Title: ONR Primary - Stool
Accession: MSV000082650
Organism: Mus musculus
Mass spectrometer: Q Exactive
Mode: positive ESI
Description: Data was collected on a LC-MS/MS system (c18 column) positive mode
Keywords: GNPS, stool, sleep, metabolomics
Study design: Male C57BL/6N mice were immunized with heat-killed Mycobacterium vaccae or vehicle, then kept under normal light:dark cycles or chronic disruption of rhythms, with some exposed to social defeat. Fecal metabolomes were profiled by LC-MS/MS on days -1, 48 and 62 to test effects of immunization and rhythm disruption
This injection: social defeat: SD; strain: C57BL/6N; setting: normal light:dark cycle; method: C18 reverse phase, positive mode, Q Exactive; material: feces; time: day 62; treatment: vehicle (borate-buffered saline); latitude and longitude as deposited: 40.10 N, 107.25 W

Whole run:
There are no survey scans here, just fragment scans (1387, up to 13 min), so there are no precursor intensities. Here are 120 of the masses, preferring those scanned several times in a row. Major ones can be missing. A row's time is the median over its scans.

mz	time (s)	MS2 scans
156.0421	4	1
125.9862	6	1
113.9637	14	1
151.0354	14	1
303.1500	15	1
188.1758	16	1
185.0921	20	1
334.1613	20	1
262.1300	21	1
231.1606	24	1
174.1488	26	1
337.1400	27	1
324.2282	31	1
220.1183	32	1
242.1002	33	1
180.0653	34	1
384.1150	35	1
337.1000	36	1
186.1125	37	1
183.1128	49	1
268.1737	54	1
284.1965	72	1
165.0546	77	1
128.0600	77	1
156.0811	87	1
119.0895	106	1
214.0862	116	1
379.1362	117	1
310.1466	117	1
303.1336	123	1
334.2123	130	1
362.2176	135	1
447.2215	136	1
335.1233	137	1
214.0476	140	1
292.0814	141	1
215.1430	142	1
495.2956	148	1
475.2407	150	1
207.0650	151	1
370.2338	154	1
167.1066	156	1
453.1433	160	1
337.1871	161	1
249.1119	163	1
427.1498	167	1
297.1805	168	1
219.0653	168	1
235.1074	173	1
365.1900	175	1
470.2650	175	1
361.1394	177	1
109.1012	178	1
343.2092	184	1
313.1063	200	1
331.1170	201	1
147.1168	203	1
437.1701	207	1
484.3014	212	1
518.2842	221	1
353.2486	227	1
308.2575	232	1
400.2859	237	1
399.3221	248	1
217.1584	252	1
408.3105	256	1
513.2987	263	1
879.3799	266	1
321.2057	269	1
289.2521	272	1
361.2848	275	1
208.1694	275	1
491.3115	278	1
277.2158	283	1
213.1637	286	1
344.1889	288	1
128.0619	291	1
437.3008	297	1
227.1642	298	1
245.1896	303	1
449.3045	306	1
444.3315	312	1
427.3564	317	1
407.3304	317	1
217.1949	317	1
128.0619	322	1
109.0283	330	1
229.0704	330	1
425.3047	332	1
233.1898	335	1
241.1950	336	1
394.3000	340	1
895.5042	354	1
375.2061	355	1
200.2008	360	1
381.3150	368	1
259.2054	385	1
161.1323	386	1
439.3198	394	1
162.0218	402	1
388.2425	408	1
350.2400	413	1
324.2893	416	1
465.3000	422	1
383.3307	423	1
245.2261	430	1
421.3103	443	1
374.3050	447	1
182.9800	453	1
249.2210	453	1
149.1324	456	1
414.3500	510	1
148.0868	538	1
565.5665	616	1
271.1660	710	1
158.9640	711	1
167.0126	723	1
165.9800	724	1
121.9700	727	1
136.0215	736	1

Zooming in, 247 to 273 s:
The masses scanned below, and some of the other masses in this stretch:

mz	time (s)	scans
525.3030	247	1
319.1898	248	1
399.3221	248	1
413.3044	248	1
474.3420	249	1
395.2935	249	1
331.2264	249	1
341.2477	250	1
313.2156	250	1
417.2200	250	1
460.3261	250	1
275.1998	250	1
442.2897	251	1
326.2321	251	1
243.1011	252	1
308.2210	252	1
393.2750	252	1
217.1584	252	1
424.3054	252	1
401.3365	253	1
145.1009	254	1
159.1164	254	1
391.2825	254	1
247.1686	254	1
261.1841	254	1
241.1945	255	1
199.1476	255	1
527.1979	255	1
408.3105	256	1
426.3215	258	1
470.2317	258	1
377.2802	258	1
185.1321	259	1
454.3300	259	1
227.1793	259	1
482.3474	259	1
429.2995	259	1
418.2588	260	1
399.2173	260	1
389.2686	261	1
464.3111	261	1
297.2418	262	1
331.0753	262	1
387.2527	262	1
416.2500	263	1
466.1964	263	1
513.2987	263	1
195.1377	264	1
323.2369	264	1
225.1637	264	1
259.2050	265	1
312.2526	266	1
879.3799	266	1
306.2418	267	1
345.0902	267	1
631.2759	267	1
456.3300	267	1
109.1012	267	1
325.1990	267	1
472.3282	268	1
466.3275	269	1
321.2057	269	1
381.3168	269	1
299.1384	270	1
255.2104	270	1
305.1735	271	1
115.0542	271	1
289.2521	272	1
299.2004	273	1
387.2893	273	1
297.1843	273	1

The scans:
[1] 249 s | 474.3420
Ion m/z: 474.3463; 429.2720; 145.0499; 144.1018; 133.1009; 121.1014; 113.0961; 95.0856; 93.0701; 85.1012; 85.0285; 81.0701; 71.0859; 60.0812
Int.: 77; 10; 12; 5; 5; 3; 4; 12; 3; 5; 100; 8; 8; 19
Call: Formula candidates: C25H48NO7+ 0.87. Under C25H48NO7+: fragments: 145.0499 C6H9O4+, 144.1018 C7H14NO2+, 133.1009 C10H13+, 95.0856 C7H11+, 85.1012 C6H13+, 85.0285 C4H5O2+, 81.0701 C6H9+, 71.0859 C5H11+, 60.0812 C3H10N+.

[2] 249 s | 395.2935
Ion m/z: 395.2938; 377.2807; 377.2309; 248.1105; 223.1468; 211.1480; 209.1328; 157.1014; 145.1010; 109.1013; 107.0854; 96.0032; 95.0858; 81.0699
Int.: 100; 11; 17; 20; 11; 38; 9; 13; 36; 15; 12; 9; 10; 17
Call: Low-mass fragments fit 157.1014 C12H13+, 145.1010 C11H13+, 109.1013 C8H13+, 107.0854 C8H11+, 95.0858 C7H11+, 81.0699 C6H9+.

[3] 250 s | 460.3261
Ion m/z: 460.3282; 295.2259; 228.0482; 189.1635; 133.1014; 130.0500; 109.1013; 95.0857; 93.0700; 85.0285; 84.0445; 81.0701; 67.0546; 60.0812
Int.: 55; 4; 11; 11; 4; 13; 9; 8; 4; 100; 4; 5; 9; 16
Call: Best ion formula, uncertain: C24H46NO7+.
Peak formulas, by exact mass:
460.3282: C24H46NO7+ precursor
189.1635: C14H21+
130.0500: C5H8NO3+
109.1013: C8H13+
95.0857: C7H11+
93.0700: C7H9+
85.0285: C4H5O2+
81.0701: C6H9+
67.0546: C5H7+
60.0812: C3H10N+

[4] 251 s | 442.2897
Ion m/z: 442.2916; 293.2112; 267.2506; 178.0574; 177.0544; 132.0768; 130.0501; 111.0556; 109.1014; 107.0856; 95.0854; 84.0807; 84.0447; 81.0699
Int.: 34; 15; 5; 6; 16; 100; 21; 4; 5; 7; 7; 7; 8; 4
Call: Low-mass fragments fit 130.0501 C5H8NO3+, 107.0856 C8H11+, 95.0854 C7H11+, 84.0807 C5H10N+, 84.0447 C4H6NO+.

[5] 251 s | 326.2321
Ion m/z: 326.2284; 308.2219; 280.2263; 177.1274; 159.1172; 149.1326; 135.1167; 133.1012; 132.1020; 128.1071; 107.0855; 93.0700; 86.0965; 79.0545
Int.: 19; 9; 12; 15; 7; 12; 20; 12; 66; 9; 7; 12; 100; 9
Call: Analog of JA-L-Ile (CCC=CCC1C(=O)CCC1CC(=O)NC(C(=O)O)C(C)CC); mass difference +2.0157, +H2. So [M+H]+ of C18H31NO4. The formula is firmer than the structure.
Peak formulas, by exact mass:
308.2219: C18H30NO3+ (H2O lost)
280.2263: C17H30NO2+ (CH2O2 lost)
177.1274: C12H17O+
149.1326: C11H17+
135.1167: C10H15+
133.1012: C10H13+
132.1020: C6H14NO2+
128.1071: C7H14NO+
107.0855: C8H11+
93.0700: C7H9+
86.0965: C5H12N+
79.0545: C6H7+

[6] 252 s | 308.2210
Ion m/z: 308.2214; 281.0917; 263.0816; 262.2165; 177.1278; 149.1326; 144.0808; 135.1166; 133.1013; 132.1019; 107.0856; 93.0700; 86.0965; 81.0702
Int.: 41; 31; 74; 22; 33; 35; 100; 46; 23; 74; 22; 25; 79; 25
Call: Comes out with scan 5, and together they fit one molecule, C18H31NO4, as [M+H]+ there and [M+H-H2O]+ here. So this ion is probably C18H30NO3+.
Peak formulas, by exact mass:
308.2214: C18H30NO3+ precursor
262.2165: C17H28NO+ (CH2O2 lost)
177.1278: C12H17O+
149.1326: C11H17+
144.0808: C10H10N+
135.1166: C10H15+
133.1013: C10H13+
132.1019: C6H14NO2+
107.0856: C8H11+
93.0700: C7H9+
86.0965: C5H12N+
81.0702: C6H9+
Structure candidates for C18H31NO4 [M+H-H2O]+, most likely first:
N-[[3-Hydroxy-2-(2-pentenyl)cyclopentyl]acetyl]isoleucine, CCC=CCC1C(O)CCC1CC(=O)NC(C(=O)O)C(C)CC, p=0.19
other, p=0.81

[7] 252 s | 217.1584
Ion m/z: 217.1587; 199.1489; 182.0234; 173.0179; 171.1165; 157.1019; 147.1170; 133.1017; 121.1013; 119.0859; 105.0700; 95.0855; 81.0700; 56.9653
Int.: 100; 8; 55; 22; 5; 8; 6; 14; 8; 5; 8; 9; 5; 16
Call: Composition C15H21O+; not identified further.

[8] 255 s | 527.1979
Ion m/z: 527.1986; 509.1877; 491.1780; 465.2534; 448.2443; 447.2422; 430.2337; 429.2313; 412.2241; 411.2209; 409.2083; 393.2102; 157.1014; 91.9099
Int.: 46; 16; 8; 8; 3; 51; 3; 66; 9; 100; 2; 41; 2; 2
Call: Neutral losses: H2O to 509.1877, SO3 to 447.2422. Formula candidates: C23H35N4O6S2+ 0.09.

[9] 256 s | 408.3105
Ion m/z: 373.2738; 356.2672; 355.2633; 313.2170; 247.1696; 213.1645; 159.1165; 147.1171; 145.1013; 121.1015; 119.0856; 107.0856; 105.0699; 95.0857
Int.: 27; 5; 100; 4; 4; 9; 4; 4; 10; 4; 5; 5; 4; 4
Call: [M+NH4]+ of C24H38O4; a weak lead is 7alpha-hydroxy-3-oxo-5beta-cholan-24-oate, CC(CCC(=O)O)C1CCC2C3C(O)CC4CC(=O)CCC4(C)C3CCC12C or something close to it. Class: Steroids and steroid derivatives.
Peak formulas, by exact mass:
373.2738: C24H37O3+ (H2O + NH3 lost)
355.2633: C24H35O2+ (2 H2O + NH3 lost)
313.2170: C21H29O2+
213.1645: C16H21+
159.1165: C12H15+
145.1013: C11H13+
119.0856: C9H11+
107.0856: C8H11+
105.0699: C8H9+
95.0857: C7H11+

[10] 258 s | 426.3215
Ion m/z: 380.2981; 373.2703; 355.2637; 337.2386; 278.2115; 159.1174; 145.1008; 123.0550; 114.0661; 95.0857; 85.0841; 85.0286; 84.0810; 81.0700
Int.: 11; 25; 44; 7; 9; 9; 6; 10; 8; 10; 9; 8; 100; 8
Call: Best ion formula, uncertain: C24H44NO5+.
Peak formulas, by exact mass:
355.2637: C24H35O2+
337.2386: C20H33O4+ (C4H11NO lost)
278.2115: C17H28NO2+
159.1174: C12H15+
145.1008: C11H13+
95.0857: C7H11+
85.0286: C4H5O2+
81.0700: C6H9+

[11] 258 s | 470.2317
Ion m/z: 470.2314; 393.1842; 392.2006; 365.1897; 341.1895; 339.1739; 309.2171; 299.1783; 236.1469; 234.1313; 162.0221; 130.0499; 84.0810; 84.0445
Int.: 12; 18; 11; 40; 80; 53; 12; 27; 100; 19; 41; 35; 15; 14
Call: Best ion formula, uncertain: C22H36N3O6S+.
Peak formulas, by exact mass:
470.2314: C22H36N3O6S+ precursor
393.1842: C20H29N2O4S+ (C2H7NO2 lost)
392.2006: C20H30N3O3S+ (C2H6O3 lost)
365.1897: C19H29N2O3S+
341.1895: C17H29N2O3S+
339.1739: C17H27N2O3S+
309.2171: C17H29N2O3+
299.1783: C15H27N2O2S+
236.1469: C14H22NS+
234.1313: C14H20NS+
162.0221: C5H8NO3S+
130.0499: C5H8NO3+
84.0810: C5H10N+
84.0445: C4H6NO+

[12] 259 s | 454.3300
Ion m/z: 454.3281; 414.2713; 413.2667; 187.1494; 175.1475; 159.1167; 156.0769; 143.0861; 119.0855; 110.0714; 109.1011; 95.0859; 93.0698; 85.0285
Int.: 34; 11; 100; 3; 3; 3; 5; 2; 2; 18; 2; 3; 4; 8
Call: Low-mass fragments fit 110.0714 C5H8N3+, 85.0285 C4H5O2+.

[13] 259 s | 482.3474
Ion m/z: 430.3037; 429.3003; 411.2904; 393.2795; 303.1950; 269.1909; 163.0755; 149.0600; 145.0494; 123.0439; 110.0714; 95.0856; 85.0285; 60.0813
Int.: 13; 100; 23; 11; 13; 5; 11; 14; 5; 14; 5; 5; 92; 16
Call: Level 3: CAR 20:3;O2 | C27H47NO6 | [M+H]+. Only the carbons, unsaturation and extra oxygens of the chain are known.
Peak formulas, by exact mass:
429.3003: C27H41O4+ (2 H2O + NH3 lost)
411.2904: C27H39O3+
393.2795: C27H37O2+
163.0755: C10H11O2+
149.0600: C9H9O2+
145.0494: C6H9O4+
123.0439: C7H7O2+
95.0856: C7H11+
85.0285: C4H5O2+
60.0813: C3H10N+

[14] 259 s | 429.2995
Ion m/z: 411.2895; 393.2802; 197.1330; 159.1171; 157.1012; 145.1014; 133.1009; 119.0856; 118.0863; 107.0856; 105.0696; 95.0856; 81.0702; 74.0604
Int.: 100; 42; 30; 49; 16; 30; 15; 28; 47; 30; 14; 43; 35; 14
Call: Neutral losses: H2O to 411.2895. Low-mass fragments fit 159.1171 C12H15+, 157.1012 C12H13+, 145.1014 C11H13+, 133.1009 C10H13+, 119.0856 C9H11+, 118.0863 C5H12NO2+, 107.0856 C8H11+, 105.0696 C8H9+, 95.0856 C7H11+, 81.0702 C6H9+, 74.0604 C3H8NO+.

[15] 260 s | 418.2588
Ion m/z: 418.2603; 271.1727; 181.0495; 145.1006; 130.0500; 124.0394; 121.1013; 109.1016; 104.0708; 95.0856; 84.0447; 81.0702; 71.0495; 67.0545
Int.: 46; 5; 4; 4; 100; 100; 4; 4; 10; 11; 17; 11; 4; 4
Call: Best ion formula, uncertain: C24H36NO5+.
Peak formulas, by exact mass:
418.2603: C24H36NO5+ precursor
145.1006: C11H13+
130.0500: C5H8NO3+
124.0394: C6H6NO2+
121.1013: C9H13+
104.0708: C4H10NO2+
95.0856: C7H11+
84.0447: C4H6NO+
81.0702: C6H9+

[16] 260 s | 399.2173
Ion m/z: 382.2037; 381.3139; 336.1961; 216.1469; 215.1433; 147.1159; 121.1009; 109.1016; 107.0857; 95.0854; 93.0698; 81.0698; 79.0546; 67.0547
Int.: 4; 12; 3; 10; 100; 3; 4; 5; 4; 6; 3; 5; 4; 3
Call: Best ion formula, uncertain: C24H31O5+. This scan alone may not settle the call.
Peak formulas, by exact mass:
215.1433: C15H19O+
121.1009: C9H13+
109.1016: C8H13+
107.0857: C8H11+
95.0854: C7H11+
81.0698: C6H9+

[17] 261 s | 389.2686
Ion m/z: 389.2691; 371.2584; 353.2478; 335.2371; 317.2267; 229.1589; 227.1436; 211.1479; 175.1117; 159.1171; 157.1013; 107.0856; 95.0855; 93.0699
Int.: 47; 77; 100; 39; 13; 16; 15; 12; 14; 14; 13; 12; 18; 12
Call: Likely formula C24H40O6 ([M+H-2H2O]+, ion C24H37O4+).
Peak formulas, by exact mass:
389.2691: C24H37O4+ precursor
371.2584: C24H35O3+ (H2O lost)
353.2478: C24H33O2+ (2 H2O lost)
335.2371: C24H31O+ (3 H2O lost)
317.2267: C24H29+
229.1589: C16H21O+
227.1436: C16H19O+
211.1479: C16H19+
175.1117: C12H15O+
159.1171: C12H15+
157.1013: C12H13+
107.0856: C8H11+
95.0855: C7H11+
93.0699: C7H9+
Structure candidates, most likely first:
3beta,7alpha,12alpha-Trihydroxychol-5-en-24-oic Acid, CC(CCC(=O)O)C1CCC2C3C(O)C=C4CC(O)CCC4(C)C3CC(O)C12C as [M+H-H2O]+, p=0.11
CC(CCC(=O)O)C1CCC2C3C(O)C(O)C4CC(O)CCC4(C)C3CC(O)C12C as [M+H-2H2O]+, p=0.05
CC(CCC(=O)O)C1CCC2C3C(=O)C(O)C4CC(O)CCC4(C)C3CCC12C as [M+H-H2O]+, p=0.04
other, p=0.80

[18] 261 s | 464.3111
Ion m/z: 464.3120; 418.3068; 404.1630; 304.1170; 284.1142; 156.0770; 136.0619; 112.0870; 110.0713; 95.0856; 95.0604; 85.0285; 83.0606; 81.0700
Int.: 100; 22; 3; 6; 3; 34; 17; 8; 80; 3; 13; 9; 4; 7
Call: Composition C25H42N3O5+; not identified further.
Peak formulas, by exact mass:
464.3120: C25H42N3O5+ precursor
418.3068: C24H40N3O3+ (CH2O2 lost)
156.0770: C6H10N3O2+
112.0870: C5H10N3+
110.0713: C5H8N3+
95.0856: C7H11+
95.0604: C5H7N2+
85.0285: C4H5O2+
83.0606: C4H7N2+
81.0700: C6H9+

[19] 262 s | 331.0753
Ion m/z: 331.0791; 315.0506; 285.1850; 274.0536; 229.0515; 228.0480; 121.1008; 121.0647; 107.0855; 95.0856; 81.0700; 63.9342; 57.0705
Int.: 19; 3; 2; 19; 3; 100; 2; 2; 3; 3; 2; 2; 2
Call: Best ion formula, uncertain: C16H15N2O4S+.
Peak formulas, by exact mass:
274.0536: C14H12NO3S+ (C2H3NO lost)
228.0480: C13H10NOS+
Structure candidates for C16H14N2O4S [M+H]+, most likely first:
CC(C(=O)NCC(=O)O)c1ccc2oc(-c3cccs3)nc2c1 (in silico), p=0.12
other, p=0.88

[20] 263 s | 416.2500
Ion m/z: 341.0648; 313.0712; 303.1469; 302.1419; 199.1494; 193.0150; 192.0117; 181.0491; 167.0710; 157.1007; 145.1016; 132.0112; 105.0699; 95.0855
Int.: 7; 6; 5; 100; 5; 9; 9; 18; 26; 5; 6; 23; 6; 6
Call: Low-mass fragments fit 157.1007 C12H13+, 145.1016 C11H13+, 105.0699 C8H9+, 95.0855 C7H11+.

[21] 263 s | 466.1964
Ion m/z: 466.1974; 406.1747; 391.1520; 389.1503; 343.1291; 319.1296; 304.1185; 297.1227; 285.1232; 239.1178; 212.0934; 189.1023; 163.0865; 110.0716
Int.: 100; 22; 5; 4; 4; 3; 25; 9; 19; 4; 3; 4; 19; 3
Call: Likely formula C25H27N3O6 ([M+H]+, ion C25H28N3O6+).
Peak formulas, by exact mass:
466.1974: C25H28N3O6+ precursor
391.1520: C22H21N3O4+•
389.1503: C23H21N2O4+ (C2H7NO2 lost)
343.1291: C18H19N2O5+
319.1296: C16H19N2O5+
304.1185: C16H18NO5+
297.1227: C17H17N2O3+
285.1232: C16H17N2O3+
239.1178: C15H15N2O+
189.1023: C11H13N2O+
163.0865: C9H11N2O+
110.0716: C5H8N3+
Structure candidates for C25H27N3O6 [M+H]+, most likely first:
Uroerythrin, C=CC1=C(C)C(=O)N=C1C=c1[nH]c(=Cc2[nH]c(O)c(C)c2CCC(=O)O)c(CCC(=O)O)c1C, p=0.29
C=CC1=C(C)C(=Cc2[nH]c(C=C3NC(=O)C(C)=C3CCC(=O)O)c(CCC(=O)O)c2C)NC1=O, p=0.25
other, p=0.46

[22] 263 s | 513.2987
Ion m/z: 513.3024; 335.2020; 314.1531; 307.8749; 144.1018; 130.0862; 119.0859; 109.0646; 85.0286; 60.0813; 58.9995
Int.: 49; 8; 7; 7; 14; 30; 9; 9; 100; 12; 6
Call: Low-mass fragments fit 144.1018 C7H14NO2+, 130.0862 C6H12NO2+, 119.0859 C9H11+, 109.0646 C7H9O+, 85.0286 C4H5O2+, 60.0813 C3H10N+.

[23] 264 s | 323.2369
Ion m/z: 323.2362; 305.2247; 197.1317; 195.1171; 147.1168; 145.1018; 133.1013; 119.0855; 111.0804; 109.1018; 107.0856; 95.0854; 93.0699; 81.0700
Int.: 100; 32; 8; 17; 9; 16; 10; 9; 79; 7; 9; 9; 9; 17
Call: Best ion formula, uncertain: C23H31O+.
Peak formulas, by exact mass:
323.2362: C23H31O+ precursor
197.1317: C15H17+
195.1171: C15H15+
147.1168: C11H15+
145.1018: C11H13+
133.1013: C10H13+
119.0855: C9H11+
111.0804: C7H11O+
109.1018: C8H13+
107.0856: C8H11+
95.0854: C7H11+
93.0699: C7H9+
81.0700: C6H9+

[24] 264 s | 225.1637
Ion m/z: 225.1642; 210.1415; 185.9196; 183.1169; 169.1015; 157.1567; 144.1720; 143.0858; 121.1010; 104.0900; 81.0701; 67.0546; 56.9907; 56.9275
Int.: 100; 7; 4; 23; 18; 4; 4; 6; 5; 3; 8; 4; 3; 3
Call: Best ion formula, uncertain: C17H21+.
Peak formulas, by exact mass:
225.1642: C17H21+ precursor
183.1169: C14H15+ (C3H6 lost)
169.1015: C13H13+ (C4H8 lost)
143.0858: C11H11+ (C6H10 lost)
121.1010: C9H13+
81.0701: C6H9+
67.0546: C5H7+

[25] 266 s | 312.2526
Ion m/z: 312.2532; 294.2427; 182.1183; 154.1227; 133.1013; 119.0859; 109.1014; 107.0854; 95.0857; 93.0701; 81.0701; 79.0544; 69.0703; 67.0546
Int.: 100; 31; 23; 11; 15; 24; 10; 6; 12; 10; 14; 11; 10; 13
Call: Best ion formula, uncertain: C18H34NO3+.
Peak formulas, by exact mass:
312.2532: C18H34NO3+ precursor
294.2427: C18H32NO2+ (H2O lost)
182.1183: C10H16NO2+
154.1227: C9H16NO+
133.1013: C10H13+
119.0859: C9H11+
109.1014: C8H13+
107.0854: C8H11+
95.0857: C7H11+
93.0701: C7H9+
81.0701: C6H9+
79.0544: C6H7+
69.0703: C5H9+
67.0546: C5H7+

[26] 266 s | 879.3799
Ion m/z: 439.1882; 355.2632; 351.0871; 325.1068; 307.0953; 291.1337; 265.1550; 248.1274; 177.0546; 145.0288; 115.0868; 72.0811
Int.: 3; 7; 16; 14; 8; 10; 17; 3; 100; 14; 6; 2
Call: Best ion formula, uncertain: C48H55N4O12+.
Peak formulas, by exact mass:
355.2632: C24H35O2+
325.1068: C19H17O5+
291.1337: C15H19N2O4+
265.1550: C14H21N2O3+
177.0546: C10H9O3+
145.0288: C9H5O2+
115.0868: C5H11N2O+

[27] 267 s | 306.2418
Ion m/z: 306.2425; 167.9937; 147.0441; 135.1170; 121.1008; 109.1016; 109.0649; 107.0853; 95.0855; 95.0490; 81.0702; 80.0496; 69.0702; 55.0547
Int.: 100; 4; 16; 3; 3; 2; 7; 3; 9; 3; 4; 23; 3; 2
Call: Best ion formula, uncertain: C19H32NO2+.
Peak formulas, by exact mass:
306.2425: C19H32NO2+ precursor
147.0441: C9H7O2+
135.1170: C10H15+
121.1008: C9H13+
109.1016: C8H13+
109.0649: C7H9O+
107.0853: C8H11+
95.0855: C7H11+
95.0490: C6H7O+
81.0702: C6H9+
80.0496: C5H6N+
69.0702: C5H9+
55.0547: C4H7+
Structure candidates for C19H32NO2 [M]+, most likely first:
14-pyridin-1-ium-1-yltetradecanoic acid, O=C(O)CCCCCCCCCCCCC[n+]1ccccc1, p=0.46
other, p=0.54

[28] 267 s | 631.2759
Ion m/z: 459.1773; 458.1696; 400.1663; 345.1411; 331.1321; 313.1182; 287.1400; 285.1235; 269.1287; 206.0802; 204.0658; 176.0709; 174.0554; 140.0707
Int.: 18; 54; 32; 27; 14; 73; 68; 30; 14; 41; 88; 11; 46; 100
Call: Tentatively C=CC1=C(C)C(=Cc2[nH]c(C3c4[nH]c(CC5NC(=O)C(C)=C5CCO)c(C)c4C(=O)C3C(=O)OC)c(CCC(=O)O)c2C)NC1=O (C34H38N4O8, [M+H]+).
Peak formulas, by exact mass:
459.1773: C23H27N2O8+
458.1696: C26H24N3O5+
400.1663: C24H22N3O3+
345.1411: C13H21N4O7+
331.1321: C22H19O3+
313.1182: C17H17N2O4+
287.1400: C16H19N2O3+
285.1235: C16H17N2O3+
269.1287: C16H17N2O2+
206.0802: C9H10N4O2+•
204.0658: C11H10NO3+
176.0709: C10H10NO2+
174.0554: C10H8NO2+
140.0707: C7H10NO2+
Structure candidates for C34H38N4O8 [M+H]+, most likely first:
C=CC1=C(C)C(=Cc2[nH]c(C3c4[nH]c(CC5NC(=O)C(C)=C5CCO)c(C)c4C(=O)C3C(=O)OC)c(CCC(=O)O)c2C)NC1=O, p=0.54
C=CC1=C(C)C(c2[nH]c(C3c4[nH]c(Cc5[nH]c(C=O)c(C)c5CCO)c(C)c4C(=O)C3C(=O)OC)c(CCC(=O)O)c2C)NC1=O, p=0.03
other, p=0.43

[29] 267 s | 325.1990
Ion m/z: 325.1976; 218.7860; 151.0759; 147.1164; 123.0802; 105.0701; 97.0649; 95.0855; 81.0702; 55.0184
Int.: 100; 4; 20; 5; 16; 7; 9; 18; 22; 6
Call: Low-mass fragments fit 147.1164 C11H15+, 123.0802 C8H11O+, 105.0701 C8H9+, 97.0649 C6H9O+, 95.0855 C7H11+, 81.0702 C6H9+, 55.0184 C3H3O+.

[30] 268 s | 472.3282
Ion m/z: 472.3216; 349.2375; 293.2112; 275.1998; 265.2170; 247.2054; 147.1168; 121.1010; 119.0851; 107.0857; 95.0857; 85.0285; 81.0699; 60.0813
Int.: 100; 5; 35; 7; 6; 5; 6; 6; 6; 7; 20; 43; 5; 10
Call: Low-mass fragments fit 147.1168 C11H15+, 121.1010 C9H13+, 119.0851 C9H11+, 107.0857 C8H11+, 95.0857 C7H11+, 85.0285 C4H5O2+, 81.0699 C6H9+, 60.0813 C3H10N+.

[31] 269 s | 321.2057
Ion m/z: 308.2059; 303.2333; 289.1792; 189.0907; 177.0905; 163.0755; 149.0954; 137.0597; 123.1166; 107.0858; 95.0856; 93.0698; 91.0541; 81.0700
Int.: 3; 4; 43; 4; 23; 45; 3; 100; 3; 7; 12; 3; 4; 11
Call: Composition C19H29O4+; not identified further.
Peak formulas, by exact mass:
289.1792: C18H25O3+ (CH4O lost)
177.0905: C11H13O2+
163.0755: C10H11O2+
137.0597: C8H9O2+
107.0858: C8H11+
95.0856: C7H11+
81.0700: C6H9+

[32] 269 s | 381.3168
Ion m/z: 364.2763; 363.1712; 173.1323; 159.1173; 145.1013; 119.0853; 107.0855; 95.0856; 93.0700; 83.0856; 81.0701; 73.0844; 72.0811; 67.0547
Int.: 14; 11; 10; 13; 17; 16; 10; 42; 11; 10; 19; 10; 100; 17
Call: Low-mass fragments fit 173.1323 C13H17+, 159.1173 C12H15+, 145.1013 C11H13+, 119.0853 C9H11+, 107.0855 C8H11+, 95.0856 C7H11+, 93.0700 C7H9+, 83.0856 C6H11+, 81.0701 C6H9+, 72.0811 C4H10N+, 67.0547 C5H7+.

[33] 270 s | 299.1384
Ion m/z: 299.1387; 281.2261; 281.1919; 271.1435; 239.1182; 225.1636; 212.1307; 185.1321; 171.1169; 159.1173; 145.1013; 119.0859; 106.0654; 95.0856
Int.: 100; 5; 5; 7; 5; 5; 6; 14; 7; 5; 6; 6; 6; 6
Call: Best ion formula, uncertain: C17H19N2O3+.
Peak formulas, by exact mass:
299.1387: C17H19N2O3+ precursor
271.1435: C16H19N2O2+ (CO lost)
239.1182: C15H15N2O+ (C2H4O2 lost)
212.1307: C14H16N2+•
185.1321: C14H17+
171.1169: C13H15+
159.1173: C12H15+
145.1013: C11H13+
119.0859: C9H11+
106.0654: C7H8N+
95.0856: C7H11+

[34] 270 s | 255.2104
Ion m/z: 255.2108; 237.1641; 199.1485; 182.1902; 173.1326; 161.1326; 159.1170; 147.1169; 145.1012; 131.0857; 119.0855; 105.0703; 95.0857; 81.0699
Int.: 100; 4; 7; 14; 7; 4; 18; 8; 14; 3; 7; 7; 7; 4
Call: Neutral losses: C4H8 to 199.1485. Low-mass fragments fit 173.1326 C13H17+, 161.1326 C12H17+, 159.1170 C12H15+, 147.1169 C11H15+, 145.1012 C11H13+, 131.0857 C10H11+, 119.0855 C9H11+, 105.0703 C8H9+, 95.0857 C7H11+, 81.0699 C6H9+.

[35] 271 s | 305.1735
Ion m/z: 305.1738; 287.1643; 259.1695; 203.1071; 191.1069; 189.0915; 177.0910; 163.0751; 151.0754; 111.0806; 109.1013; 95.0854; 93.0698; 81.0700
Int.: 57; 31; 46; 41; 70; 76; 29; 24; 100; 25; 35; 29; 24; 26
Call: Composition C18H25O4+; not identified further.
Peak formulas, by exact mass:
305.1738: C18H25O4+ precursor
287.1643: C18H23O3+ (H2O lost)
259.1695: C17H23O2+ (CH2O2 lost)
203.1071: C13H15O2+
191.1069: C12H15O2+
189.0915: C12H13O2+
177.0910: C11H13O2+
163.0751: C10H11O2+
151.0754: C9H11O2+
111.0806: C7H11O+
109.1013: C8H13+
95.0854: C7H11+
93.0698: C7H9+
81.0700: C6H9+

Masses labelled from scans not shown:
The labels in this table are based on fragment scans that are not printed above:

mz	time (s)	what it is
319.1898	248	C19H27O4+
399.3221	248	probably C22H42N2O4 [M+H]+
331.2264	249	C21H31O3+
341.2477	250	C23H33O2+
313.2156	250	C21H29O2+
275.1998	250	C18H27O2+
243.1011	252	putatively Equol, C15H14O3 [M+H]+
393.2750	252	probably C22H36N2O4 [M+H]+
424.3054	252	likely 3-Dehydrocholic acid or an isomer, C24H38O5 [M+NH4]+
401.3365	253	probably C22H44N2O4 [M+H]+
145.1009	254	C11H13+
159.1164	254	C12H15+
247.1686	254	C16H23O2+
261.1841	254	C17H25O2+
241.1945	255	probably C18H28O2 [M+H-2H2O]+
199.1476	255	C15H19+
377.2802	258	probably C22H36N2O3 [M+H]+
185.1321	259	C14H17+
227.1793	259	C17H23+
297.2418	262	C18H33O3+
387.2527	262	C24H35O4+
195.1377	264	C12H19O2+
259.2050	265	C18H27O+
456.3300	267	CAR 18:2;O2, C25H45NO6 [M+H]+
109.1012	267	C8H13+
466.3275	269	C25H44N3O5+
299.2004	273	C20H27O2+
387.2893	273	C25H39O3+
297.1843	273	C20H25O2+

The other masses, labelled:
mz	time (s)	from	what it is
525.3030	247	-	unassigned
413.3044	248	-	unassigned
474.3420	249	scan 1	unassigned
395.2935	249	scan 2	unassigned
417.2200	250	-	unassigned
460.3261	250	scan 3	tentatively C24H46NO7+
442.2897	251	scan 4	unassigned
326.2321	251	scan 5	probably C18H31NO4 [M+H]+
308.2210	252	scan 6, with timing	probably [M+H-H2O]+ of the molecule that gives 326.2321 (C18H31NO4)
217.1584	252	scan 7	probably C15H21O+
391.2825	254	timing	probably [M+H]+ of the molecule that gives 408.3105 (tentatively 7alpha-hydroxy-3-oxo-5beta-cholan-24-oate or an isomer)
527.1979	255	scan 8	unassigned
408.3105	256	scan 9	tentatively 7alpha-hydroxy-3-oxo-5beta-cholan-24-oate or an isomer, C24H38O4 [M+NH4]+
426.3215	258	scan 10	tentatively C24H44NO5+
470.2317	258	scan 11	tentatively C22H36N3O6S+
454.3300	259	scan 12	unassigned
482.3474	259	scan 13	CAR 20:3;O2, C27H47NO6 [M+H]+
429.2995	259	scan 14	unassigned
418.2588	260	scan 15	tentatively C24H36NO5+
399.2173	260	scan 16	tentatively C24H31O5+
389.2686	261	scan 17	probably C24H40O6 [M+H-2H2O]+
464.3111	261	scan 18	C25H42N3O5+
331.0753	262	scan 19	tentatively C16H15N2O4S+
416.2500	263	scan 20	unassigned
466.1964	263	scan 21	probably C25H27N3O6 [M+H]+
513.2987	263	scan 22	unassigned
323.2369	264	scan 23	tentatively C23H31O+
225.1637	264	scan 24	tentatively C17H21+
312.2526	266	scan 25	tentatively C18H34NO3+
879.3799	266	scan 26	tentatively C48H55N4O12+
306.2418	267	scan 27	tentatively C19H32NO2+
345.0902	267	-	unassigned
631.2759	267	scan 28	tentatively C=CC1=C(C)C(=Cc2[nH]c(C3c4[nH]c(CC5NC(=O)C(C)=C5CCO)c(C)c4C(=O)C3C(=O)OC)c(CCC(=O)O)c2C)NC1=O, C34H38N4O8 [M+H]+
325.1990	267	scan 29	unassigned
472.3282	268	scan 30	unassigned
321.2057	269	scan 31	C19H29O4+
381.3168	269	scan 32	unassigned
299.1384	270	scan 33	tentatively C17H19N2O3+
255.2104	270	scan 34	unassigned
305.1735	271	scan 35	C18H25O4+
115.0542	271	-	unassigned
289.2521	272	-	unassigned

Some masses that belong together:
- At 251 s, 2 masses probably come from one molecule, C18H31NO4: 326.2321 [M+H]+ and 308.2210 [M+H-H2O]+.
- At 256 s, 2 masses probably come from one molecule, tentatively 7alpha-hydroxy-3-oxo-5beta-cholan-24-oate or an isomer (C24H38O4): 408.3105 [M+NH4]+ and 391.2825 [M+H]+.